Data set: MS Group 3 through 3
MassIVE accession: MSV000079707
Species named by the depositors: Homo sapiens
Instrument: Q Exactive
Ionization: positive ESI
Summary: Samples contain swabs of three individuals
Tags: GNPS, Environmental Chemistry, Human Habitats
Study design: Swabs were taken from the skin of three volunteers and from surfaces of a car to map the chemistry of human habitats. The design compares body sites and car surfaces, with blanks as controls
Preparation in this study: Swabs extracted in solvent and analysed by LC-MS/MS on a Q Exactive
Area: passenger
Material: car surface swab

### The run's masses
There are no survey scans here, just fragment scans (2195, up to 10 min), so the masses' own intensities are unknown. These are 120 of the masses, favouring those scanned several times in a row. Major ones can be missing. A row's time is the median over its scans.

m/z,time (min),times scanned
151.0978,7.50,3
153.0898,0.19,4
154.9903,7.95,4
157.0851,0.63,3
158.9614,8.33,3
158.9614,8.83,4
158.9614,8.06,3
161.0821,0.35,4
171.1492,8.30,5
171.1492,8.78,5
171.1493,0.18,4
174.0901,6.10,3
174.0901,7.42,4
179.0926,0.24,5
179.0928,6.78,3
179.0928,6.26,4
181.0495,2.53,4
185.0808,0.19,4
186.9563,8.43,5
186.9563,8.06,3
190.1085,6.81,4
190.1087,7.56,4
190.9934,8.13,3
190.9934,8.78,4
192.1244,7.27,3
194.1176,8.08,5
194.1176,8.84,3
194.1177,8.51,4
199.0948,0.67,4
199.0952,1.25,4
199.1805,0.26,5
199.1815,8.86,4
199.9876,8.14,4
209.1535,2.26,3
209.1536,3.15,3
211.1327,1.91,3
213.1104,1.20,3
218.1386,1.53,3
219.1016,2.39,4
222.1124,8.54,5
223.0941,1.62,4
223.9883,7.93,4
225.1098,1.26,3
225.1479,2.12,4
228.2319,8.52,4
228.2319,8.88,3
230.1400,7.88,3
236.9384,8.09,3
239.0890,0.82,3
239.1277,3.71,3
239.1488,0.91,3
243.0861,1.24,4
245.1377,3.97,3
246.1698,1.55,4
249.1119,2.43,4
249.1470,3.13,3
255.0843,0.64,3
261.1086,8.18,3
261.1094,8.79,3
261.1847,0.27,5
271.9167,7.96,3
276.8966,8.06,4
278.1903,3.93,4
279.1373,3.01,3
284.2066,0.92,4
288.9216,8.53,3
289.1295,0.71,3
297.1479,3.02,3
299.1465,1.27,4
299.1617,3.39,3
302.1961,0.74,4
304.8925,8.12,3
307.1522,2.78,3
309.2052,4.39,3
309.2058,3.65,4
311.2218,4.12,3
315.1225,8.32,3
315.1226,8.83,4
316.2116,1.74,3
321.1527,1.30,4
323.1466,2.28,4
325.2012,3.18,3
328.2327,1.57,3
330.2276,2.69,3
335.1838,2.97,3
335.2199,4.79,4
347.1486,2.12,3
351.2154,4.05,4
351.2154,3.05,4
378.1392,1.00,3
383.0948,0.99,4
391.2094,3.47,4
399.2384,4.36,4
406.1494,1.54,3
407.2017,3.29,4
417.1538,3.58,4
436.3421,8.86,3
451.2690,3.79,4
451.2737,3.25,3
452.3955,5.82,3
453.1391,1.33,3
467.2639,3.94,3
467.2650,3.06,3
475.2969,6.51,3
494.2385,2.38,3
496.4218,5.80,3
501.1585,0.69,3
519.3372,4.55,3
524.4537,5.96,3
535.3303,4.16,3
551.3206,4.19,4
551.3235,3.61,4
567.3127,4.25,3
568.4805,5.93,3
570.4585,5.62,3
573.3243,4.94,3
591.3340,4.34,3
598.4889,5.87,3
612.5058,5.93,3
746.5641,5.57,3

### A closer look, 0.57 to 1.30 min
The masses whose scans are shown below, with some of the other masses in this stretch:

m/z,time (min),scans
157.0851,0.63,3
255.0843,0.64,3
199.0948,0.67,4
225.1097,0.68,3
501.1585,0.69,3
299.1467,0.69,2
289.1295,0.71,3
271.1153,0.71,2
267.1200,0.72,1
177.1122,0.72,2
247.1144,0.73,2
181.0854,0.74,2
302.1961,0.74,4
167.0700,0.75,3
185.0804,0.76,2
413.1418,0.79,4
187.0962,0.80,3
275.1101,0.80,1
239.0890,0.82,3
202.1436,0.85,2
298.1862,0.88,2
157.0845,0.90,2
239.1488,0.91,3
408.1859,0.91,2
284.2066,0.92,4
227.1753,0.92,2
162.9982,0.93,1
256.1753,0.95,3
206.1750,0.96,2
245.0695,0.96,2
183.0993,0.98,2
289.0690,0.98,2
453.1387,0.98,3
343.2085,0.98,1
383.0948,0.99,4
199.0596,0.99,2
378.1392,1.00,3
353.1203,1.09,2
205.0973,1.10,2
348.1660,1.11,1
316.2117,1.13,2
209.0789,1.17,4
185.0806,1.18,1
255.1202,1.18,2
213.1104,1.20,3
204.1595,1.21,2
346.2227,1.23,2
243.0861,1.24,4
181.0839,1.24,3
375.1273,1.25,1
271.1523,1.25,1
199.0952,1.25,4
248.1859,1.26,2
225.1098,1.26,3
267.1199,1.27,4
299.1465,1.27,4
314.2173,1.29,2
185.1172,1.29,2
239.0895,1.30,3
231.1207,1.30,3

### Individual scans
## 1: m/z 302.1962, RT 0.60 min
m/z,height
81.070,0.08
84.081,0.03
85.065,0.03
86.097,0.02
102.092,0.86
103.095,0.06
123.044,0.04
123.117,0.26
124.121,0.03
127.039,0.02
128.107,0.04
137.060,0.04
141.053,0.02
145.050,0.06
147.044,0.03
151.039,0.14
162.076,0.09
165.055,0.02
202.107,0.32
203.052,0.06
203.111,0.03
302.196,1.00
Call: Ion formula probably C15H28NO5+. (p = 0.66).
Assigned peaks:
- 302.196 C15H28NO5+ (precursor)
- 202.107 C9H16NO4+ (C6H12O lost)
- 162.076 C6H12NO4+ (C9H16O lost)
- 151.039 C8H7O3+
- 145.050 C6H9O4+ (C9H19NO lost)
- 137.060 C8H9O2+
- 128.107 C7H14NO+ (C8H14O4 lost)
- 123.117 C9H15+ (C6H13NO5 lost)
- 123.044 C7H7O2+
- 102.092 C5H12NO+
- 81.070 C6H9+
Chance of each structure for C15H27NO5 [M+H]+:
- CC1(C)CC(O)CC(C)(C)N1CCOC(=O)CCC(=O)O (41%)
- CC1(C)CC(OC(=O)CCC(=O)O)CC(C)(C)N1CCO (8%)
- none of these (51%)

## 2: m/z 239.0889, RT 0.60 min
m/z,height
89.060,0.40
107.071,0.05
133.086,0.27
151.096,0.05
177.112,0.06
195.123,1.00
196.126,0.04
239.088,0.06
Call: Ion formula probably C10H16NaO5+. Another ion of the same compound would help confirm this. Some main peaks are unassigned, so the spectrum may be mixed.

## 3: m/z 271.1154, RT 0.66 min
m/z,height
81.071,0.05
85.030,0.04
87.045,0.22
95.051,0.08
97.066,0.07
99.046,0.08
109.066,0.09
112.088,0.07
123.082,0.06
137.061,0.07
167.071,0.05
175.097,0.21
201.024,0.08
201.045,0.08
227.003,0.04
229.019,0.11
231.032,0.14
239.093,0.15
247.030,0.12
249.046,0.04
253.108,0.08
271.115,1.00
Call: By mass alone: 87.045 C4H7O2+, 81.071 C6H9+.

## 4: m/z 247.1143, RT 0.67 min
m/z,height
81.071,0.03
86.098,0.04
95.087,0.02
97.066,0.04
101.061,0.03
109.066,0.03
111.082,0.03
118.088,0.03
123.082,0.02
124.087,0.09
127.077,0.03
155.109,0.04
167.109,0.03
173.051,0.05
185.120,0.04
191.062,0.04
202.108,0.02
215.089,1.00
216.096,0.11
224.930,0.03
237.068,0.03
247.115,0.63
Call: Neutral losses: CH4O to 215.089.

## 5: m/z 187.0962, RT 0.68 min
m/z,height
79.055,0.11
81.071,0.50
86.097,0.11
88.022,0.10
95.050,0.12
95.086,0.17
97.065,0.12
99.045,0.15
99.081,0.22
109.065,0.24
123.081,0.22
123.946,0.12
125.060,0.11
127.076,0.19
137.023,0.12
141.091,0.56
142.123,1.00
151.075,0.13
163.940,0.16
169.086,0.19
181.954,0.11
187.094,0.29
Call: Neutral losses: H2O to 169.086, 2 H2O to 151.075, CH2O2 to 141.091, C2H4O2 to 127.076. By mass alone: 141.091 C8H13O2+, 127.076 C7H11O2+, 125.060 C7H9O2+, 109.065 C7H9O+, 99.081 C6H11O+, 99.045 C5H7O2+, 97.065 C6H9O+, 95.086 C7H11+, 95.050 C6H7O+, 81.071 C6H9+, 79.055 C6H7+.

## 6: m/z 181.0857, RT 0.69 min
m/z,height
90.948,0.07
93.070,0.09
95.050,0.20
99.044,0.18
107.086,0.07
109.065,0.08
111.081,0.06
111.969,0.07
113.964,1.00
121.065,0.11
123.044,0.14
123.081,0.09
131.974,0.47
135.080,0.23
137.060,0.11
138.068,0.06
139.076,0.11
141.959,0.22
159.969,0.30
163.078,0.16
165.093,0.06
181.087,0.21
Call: Ion formula probably C10H13O3+.

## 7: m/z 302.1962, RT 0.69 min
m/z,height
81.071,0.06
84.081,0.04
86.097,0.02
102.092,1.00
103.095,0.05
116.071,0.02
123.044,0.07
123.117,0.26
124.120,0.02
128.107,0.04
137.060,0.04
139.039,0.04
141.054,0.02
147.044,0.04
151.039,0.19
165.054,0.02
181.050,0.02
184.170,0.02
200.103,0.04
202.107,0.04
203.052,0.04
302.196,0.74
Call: [M+H]+ of C15H27NO5, probably CC1(C)CC(OC(=O)CCC(=O)O)CC(C)(C)N1CCO. (p = 0.71).
Assigned peaks:
- 302.196 C15H28NO5+ (precursor)
- 202.107 C9H16NO4+ (C6H12O lost)
- 151.039 C8H7O3+
- 147.044 C9H7O2+
- 139.039 C7H7O3+
- 137.060 C8H9O2+
- 123.117 C9H15+ (C6H13NO5 lost)
- 123.044 C7H7O2+
- 102.092 C5H12NO+
- 81.071 C6H9+
Chance of each structure for C15H27NO5 [M+H]+:
- CC1(C)CC(OC(=O)CCC(=O)O)CC(C)(C)N1CCO (71%)
- none of these (29%)

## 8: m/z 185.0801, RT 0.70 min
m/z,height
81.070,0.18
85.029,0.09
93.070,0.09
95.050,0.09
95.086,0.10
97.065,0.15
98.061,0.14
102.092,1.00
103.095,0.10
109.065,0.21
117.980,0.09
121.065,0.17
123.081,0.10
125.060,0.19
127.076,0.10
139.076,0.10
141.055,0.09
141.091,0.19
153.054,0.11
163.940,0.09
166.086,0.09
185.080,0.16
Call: Ion C9H13O4+, likely [M+H]+ of C9H12O4; structure open. (p = 0.80).
Assigned peaks:
- 185.080 C9H13O4+ (precursor)
- 153.054 C8H9O3+ (CH4O lost)
- 141.091 C8H13O2+ (CO2 lost)
- 141.055 C7H9O3+ (C2H4O lost)
- 139.076 C8H11O2+ (CH2O2 lost)
- 127.076 C7H11O2+ (C2H2O2 lost)
- 125.060 C7H9O2+ (C2H4O2 lost)
- 121.065 C8H9O+ (CH2O2 + H2O lost)
- 109.065 C7H9O+ (C2H4O3 lost)
- 97.065 C6H9O+ (C3H4O3 lost)
- 95.086 C7H11+ (C2H2O4 lost)
- 95.050 C6H7O+ (C3H6O3 lost)
- 93.070 C7H9+ (C2H4O4 lost)
- 85.029 C4H5O2+ (C5H8O2 lost)
- 81.070 C6H9+ (C3H4O4 lost)
Chance of each structure for C9H12O4 [M+H]+:
- Vanylglycol, COc1cc(C(O)CO)ccc1O (16%)
- none of these (84%)

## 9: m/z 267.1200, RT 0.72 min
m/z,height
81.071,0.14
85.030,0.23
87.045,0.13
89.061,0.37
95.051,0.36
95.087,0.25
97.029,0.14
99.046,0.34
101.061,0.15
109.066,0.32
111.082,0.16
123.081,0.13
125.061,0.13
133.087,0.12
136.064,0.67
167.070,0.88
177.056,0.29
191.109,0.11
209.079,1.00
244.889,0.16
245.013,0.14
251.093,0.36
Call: No confident match or formula.

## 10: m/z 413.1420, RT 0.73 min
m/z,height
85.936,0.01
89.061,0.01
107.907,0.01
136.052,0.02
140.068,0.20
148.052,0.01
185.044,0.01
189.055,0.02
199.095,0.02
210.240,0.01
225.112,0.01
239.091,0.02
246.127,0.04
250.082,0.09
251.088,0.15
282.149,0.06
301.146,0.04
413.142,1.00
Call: Composition C17H26NaO10+; not identified further. A better scan would help confirm this.

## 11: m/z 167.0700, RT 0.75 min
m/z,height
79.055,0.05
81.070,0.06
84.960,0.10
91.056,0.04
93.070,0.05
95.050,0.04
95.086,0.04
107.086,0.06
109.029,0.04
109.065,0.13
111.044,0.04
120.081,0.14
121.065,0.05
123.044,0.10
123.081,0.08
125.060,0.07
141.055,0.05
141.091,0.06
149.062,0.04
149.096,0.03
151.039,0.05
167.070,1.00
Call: Elutes with scan 8, and the two masses fit one molecule, C9H12O4, as [M+H]+ there and [M+H-H2O]+ here. Without that clue: Neutral losses: C2H2O to 125.060, CH2O2 to 121.065, C2H2O3 to 93.070, C3H2O3 to 81.070. By mass alone: 125.060 C7H9O2+, 123.044 C7H7O2+, 121.065 C8H9O+, 111.044 C6H7O2+, 109.065 C7H9O+, 109.029 C6H5O2+, 107.086 C8H11+, 95.086 C7H11+, 95.050 C6H7O+, 93.070 C7H9+, 81.070 C6H9+, 79.055 C6H7+.

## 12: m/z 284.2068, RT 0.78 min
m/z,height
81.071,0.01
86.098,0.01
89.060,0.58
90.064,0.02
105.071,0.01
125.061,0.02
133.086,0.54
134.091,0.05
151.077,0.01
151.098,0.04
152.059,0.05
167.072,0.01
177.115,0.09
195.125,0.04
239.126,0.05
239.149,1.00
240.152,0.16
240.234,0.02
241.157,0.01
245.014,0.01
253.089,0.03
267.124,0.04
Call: Ion formula probably C12H30NO6+. This spectrum alone may not be enough to confirm it. (p = 0.68).
Assigned peaks:
- 239.149 C10H23O6+ (C2H7N lost)
- 133.086 C6H13O3+
- 89.060 C4H9O2+

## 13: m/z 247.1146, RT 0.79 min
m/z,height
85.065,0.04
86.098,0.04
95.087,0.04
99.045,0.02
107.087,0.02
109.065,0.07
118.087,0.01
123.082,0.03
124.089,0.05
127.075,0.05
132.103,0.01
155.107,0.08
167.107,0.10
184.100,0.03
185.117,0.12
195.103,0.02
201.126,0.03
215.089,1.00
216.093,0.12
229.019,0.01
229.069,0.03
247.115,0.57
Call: Ranked ion formulas (unconfirmed): C15H19OS+, score 0.09. Neutral losses: CH4O to 215.089. By mass alone: 109.065 C7H9O+.

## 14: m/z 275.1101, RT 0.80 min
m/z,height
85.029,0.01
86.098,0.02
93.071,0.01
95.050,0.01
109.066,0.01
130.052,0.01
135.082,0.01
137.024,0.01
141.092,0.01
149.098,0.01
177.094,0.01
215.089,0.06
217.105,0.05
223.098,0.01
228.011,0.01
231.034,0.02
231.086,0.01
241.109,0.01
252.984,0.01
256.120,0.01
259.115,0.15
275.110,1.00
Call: Neutral losses: C2H4O2 to 215.089. By mass alone: 85.029 C4H5O2+.

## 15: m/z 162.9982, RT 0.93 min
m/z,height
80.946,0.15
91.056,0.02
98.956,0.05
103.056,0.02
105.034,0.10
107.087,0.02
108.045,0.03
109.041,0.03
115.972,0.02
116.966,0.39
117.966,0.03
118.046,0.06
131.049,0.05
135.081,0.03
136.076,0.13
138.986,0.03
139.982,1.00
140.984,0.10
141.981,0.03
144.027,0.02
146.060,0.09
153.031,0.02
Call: Reads as inorganic or metal-containing ion. (p = 0.80)

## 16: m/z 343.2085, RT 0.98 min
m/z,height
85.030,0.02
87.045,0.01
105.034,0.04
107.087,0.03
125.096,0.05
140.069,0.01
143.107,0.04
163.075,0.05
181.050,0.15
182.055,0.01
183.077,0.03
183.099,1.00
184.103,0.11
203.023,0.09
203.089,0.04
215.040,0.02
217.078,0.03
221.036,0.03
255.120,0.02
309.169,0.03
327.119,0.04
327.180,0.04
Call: Ion formula probably C16H32NaO6+. (p = 0.85).
Assigned peaks:
- 183.099 C8H16NaO3+ (C8H16O3 lost)
- 163.075 C10H11O2+
- 143.107 C8H15O2+
- 105.034 C7H5O+

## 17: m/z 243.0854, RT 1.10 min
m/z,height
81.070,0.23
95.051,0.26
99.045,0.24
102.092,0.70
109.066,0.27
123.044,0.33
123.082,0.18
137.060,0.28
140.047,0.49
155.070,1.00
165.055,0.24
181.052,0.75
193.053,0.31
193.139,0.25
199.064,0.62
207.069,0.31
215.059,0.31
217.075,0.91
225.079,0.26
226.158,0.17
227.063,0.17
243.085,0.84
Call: By mass alone: 123.044 C7H7O2+, 99.045 C5H7O2+, 81.070 C6H9+.

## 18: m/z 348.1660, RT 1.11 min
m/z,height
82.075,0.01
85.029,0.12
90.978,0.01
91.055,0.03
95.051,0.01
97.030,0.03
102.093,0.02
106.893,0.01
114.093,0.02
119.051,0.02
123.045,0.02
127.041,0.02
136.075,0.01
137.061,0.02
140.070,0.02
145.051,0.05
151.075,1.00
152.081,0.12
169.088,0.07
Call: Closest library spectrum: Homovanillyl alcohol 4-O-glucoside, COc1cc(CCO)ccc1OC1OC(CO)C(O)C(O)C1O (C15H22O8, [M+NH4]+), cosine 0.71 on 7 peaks; too weak to name it. By mass alone: 85.029 C4H5O2+.

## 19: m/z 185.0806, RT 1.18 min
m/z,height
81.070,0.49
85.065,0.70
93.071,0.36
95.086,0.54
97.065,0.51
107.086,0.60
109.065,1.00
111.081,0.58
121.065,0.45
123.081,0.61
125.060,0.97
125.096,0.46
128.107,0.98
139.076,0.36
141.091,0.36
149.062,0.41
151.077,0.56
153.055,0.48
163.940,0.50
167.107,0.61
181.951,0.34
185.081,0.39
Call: Ion C9H13O4+, likely [M+H]+ of C9H12O4; structure open. (p = 0.76).
Assigned peaks:
- 185.081 C9H13O4+ (precursor)
- 153.055 C8H9O3+ (CH4O lost)
- 141.091 C8H13O2+ (CO2 lost)
- 139.076 C8H11O2+ (CH2O2 lost)
- 125.060 C7H9O2+ (C2H4O2 lost)
- 121.065 C8H9O+ (CH2O2 + H2O lost)
- 111.081 C7H11O+ (C2H2O3 lost)
- 109.065 C7H9O+ (C2H4O3 lost)
- 107.086 C8H11+ (CH2O4 lost)
- 97.065 C6H9O+ (C3H4O3 lost)
- 95.086 C7H11+ (C2H2O4 lost)
- 93.071 C7H9+ (C2H4O4 lost)
- 85.065 C5H9O+ (C4H4O3 lost)
- 81.070 C6H9+ (C3H4O4 lost)

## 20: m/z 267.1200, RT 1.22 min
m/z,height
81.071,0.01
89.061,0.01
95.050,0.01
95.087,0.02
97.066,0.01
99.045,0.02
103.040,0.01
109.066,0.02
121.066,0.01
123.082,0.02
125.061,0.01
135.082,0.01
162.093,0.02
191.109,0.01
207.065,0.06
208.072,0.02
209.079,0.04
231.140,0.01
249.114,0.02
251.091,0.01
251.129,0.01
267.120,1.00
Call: Ion formula probably C12H20NaO5+. A better scan would help confirm this.

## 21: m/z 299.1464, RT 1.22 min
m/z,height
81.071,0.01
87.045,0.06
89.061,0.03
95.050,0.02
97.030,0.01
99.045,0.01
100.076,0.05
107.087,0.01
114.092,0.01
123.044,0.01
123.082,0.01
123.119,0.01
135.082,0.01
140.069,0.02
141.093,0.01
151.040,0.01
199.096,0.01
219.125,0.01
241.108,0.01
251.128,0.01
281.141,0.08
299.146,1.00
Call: By mass alone: 100.076 C5H10NO+, 87.045 C4H7O2+.

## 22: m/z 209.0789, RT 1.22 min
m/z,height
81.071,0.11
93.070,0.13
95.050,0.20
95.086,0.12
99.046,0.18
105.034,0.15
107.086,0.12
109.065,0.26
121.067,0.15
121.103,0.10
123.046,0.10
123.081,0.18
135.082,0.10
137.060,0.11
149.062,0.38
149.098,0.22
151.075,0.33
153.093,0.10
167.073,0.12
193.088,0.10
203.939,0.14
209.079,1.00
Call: Ion formula probably C9H14NaO4+. This spectrum alone may not be enough to confirm it.

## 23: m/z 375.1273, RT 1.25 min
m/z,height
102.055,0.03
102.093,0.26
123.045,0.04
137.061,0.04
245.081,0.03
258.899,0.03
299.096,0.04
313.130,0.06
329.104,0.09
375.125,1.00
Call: By mass alone: 123.045 C7H7O2+, 102.055 C4H8NO2+.

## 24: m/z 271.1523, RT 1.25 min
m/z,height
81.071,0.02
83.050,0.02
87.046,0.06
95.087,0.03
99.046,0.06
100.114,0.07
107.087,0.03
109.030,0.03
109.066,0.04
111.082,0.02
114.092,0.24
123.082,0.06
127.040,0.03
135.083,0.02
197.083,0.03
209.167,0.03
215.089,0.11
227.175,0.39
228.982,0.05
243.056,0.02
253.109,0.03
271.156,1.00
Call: Neutral losses: C4H8 to 215.089. By mass alone: 114.092 C6H12NO+.

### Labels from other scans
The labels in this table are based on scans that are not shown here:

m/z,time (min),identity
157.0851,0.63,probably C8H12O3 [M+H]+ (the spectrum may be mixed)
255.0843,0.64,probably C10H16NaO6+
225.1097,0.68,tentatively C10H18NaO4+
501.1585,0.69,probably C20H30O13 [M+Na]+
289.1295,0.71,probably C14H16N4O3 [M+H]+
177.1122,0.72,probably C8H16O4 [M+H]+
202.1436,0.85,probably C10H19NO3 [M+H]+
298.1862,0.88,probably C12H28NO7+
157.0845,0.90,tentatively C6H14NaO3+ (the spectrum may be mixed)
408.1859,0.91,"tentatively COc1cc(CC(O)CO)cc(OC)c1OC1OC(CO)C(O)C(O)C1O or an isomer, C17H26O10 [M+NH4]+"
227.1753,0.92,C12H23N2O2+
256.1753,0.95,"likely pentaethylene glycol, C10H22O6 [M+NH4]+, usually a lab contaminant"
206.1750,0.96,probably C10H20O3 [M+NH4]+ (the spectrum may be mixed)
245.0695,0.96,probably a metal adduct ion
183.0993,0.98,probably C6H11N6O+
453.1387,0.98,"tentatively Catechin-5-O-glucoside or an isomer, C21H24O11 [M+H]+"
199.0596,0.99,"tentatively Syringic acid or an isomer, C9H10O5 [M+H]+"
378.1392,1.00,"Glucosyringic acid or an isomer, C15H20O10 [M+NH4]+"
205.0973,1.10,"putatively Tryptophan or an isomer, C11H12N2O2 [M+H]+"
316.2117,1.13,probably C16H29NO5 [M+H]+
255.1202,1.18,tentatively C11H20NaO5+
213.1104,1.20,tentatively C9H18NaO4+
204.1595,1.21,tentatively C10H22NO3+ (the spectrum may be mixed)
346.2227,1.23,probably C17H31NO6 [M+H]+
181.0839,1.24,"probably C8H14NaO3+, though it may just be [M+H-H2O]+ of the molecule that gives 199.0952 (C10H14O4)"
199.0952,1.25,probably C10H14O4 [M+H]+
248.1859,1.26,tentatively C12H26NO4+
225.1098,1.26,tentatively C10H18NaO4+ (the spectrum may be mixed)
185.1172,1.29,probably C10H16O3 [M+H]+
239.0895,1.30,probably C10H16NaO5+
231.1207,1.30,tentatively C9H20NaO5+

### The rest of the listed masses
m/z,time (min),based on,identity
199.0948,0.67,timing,probably [M+Na]+ of the molecule that gives 177.1122 (C8H16O4)
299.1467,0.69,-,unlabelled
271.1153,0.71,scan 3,unlabelled
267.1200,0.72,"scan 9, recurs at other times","unlabelled (perhaps background, or a peak's tail)"
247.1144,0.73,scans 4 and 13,unlabelled
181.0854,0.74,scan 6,tentatively C10H13O3+
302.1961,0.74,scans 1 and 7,"likely CC1(C)CC(OC(=O)CCC(=O)O)CC(C)(C)N1CCO, C15H27NO5 [M+H]+, usually a lab contaminant"
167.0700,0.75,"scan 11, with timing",probably [M+H-H2O]+ of the molecule that gives 185.0804 (C9H12O4)
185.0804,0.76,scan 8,probably C9H12O4 [M+H]+
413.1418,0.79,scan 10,probably C17H26NaO10+
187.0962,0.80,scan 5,unlabelled
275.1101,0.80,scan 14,unlabelled
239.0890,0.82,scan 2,tentatively C10H16NaO5+ (the spectrum may be mixed)
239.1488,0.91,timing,"probably [M+H]+ of the molecule that gives 256.1753 (likely pentaethylene glycol), usually a lab contaminant"
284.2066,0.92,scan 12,tentatively C12H30NO6+
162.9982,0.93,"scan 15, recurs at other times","probably an inorganic or metal-containing ion (perhaps background, or a peak's tail)"
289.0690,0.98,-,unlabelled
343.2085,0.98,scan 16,tentatively C16H32NaO6+
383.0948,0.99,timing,probably [M+Na]+ of the molecule that gives 378.1392 (Glucosyringic acid or an isomer)
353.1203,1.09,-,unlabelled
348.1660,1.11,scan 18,unlabelled
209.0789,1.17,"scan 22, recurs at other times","tentatively C9H14NaO4+ (perhaps background, or a peak's tail)"
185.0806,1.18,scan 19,probably C9H12O4 [M+H]+
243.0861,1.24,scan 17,unlabelled
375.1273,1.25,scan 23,unlabelled
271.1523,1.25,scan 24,unlabelled
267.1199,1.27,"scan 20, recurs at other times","tentatively C12H20NaO5+ (perhaps background, or a peak's tail)"
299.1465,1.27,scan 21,unlabelled
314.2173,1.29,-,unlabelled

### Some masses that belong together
- At 0.72 min, 2 masses probably come from one molecule, C8H16O4: 177.1122 [M+H]+ and 199.0948 [M+Na]+.
- At 0.76 min, 2 masses probably come from one molecule, C9H12O4: 185.0804 [M+H]+ and 167.0700 [M+H-H2O]+.
- At 0.95 min, 2 masses probably come from one molecule, likely pentaethylene glycol (C10H22O6), usually a lab contaminant: 256.1753 [M+NH4]+ and 239.1488 [M+H]+.
- At 1.00 min, 2 masses probably come from one molecule, Glucosyringic acid or an isomer (C15H20O10): 378.1392 [M+NH4]+ and 383.0948 [M+Na]+.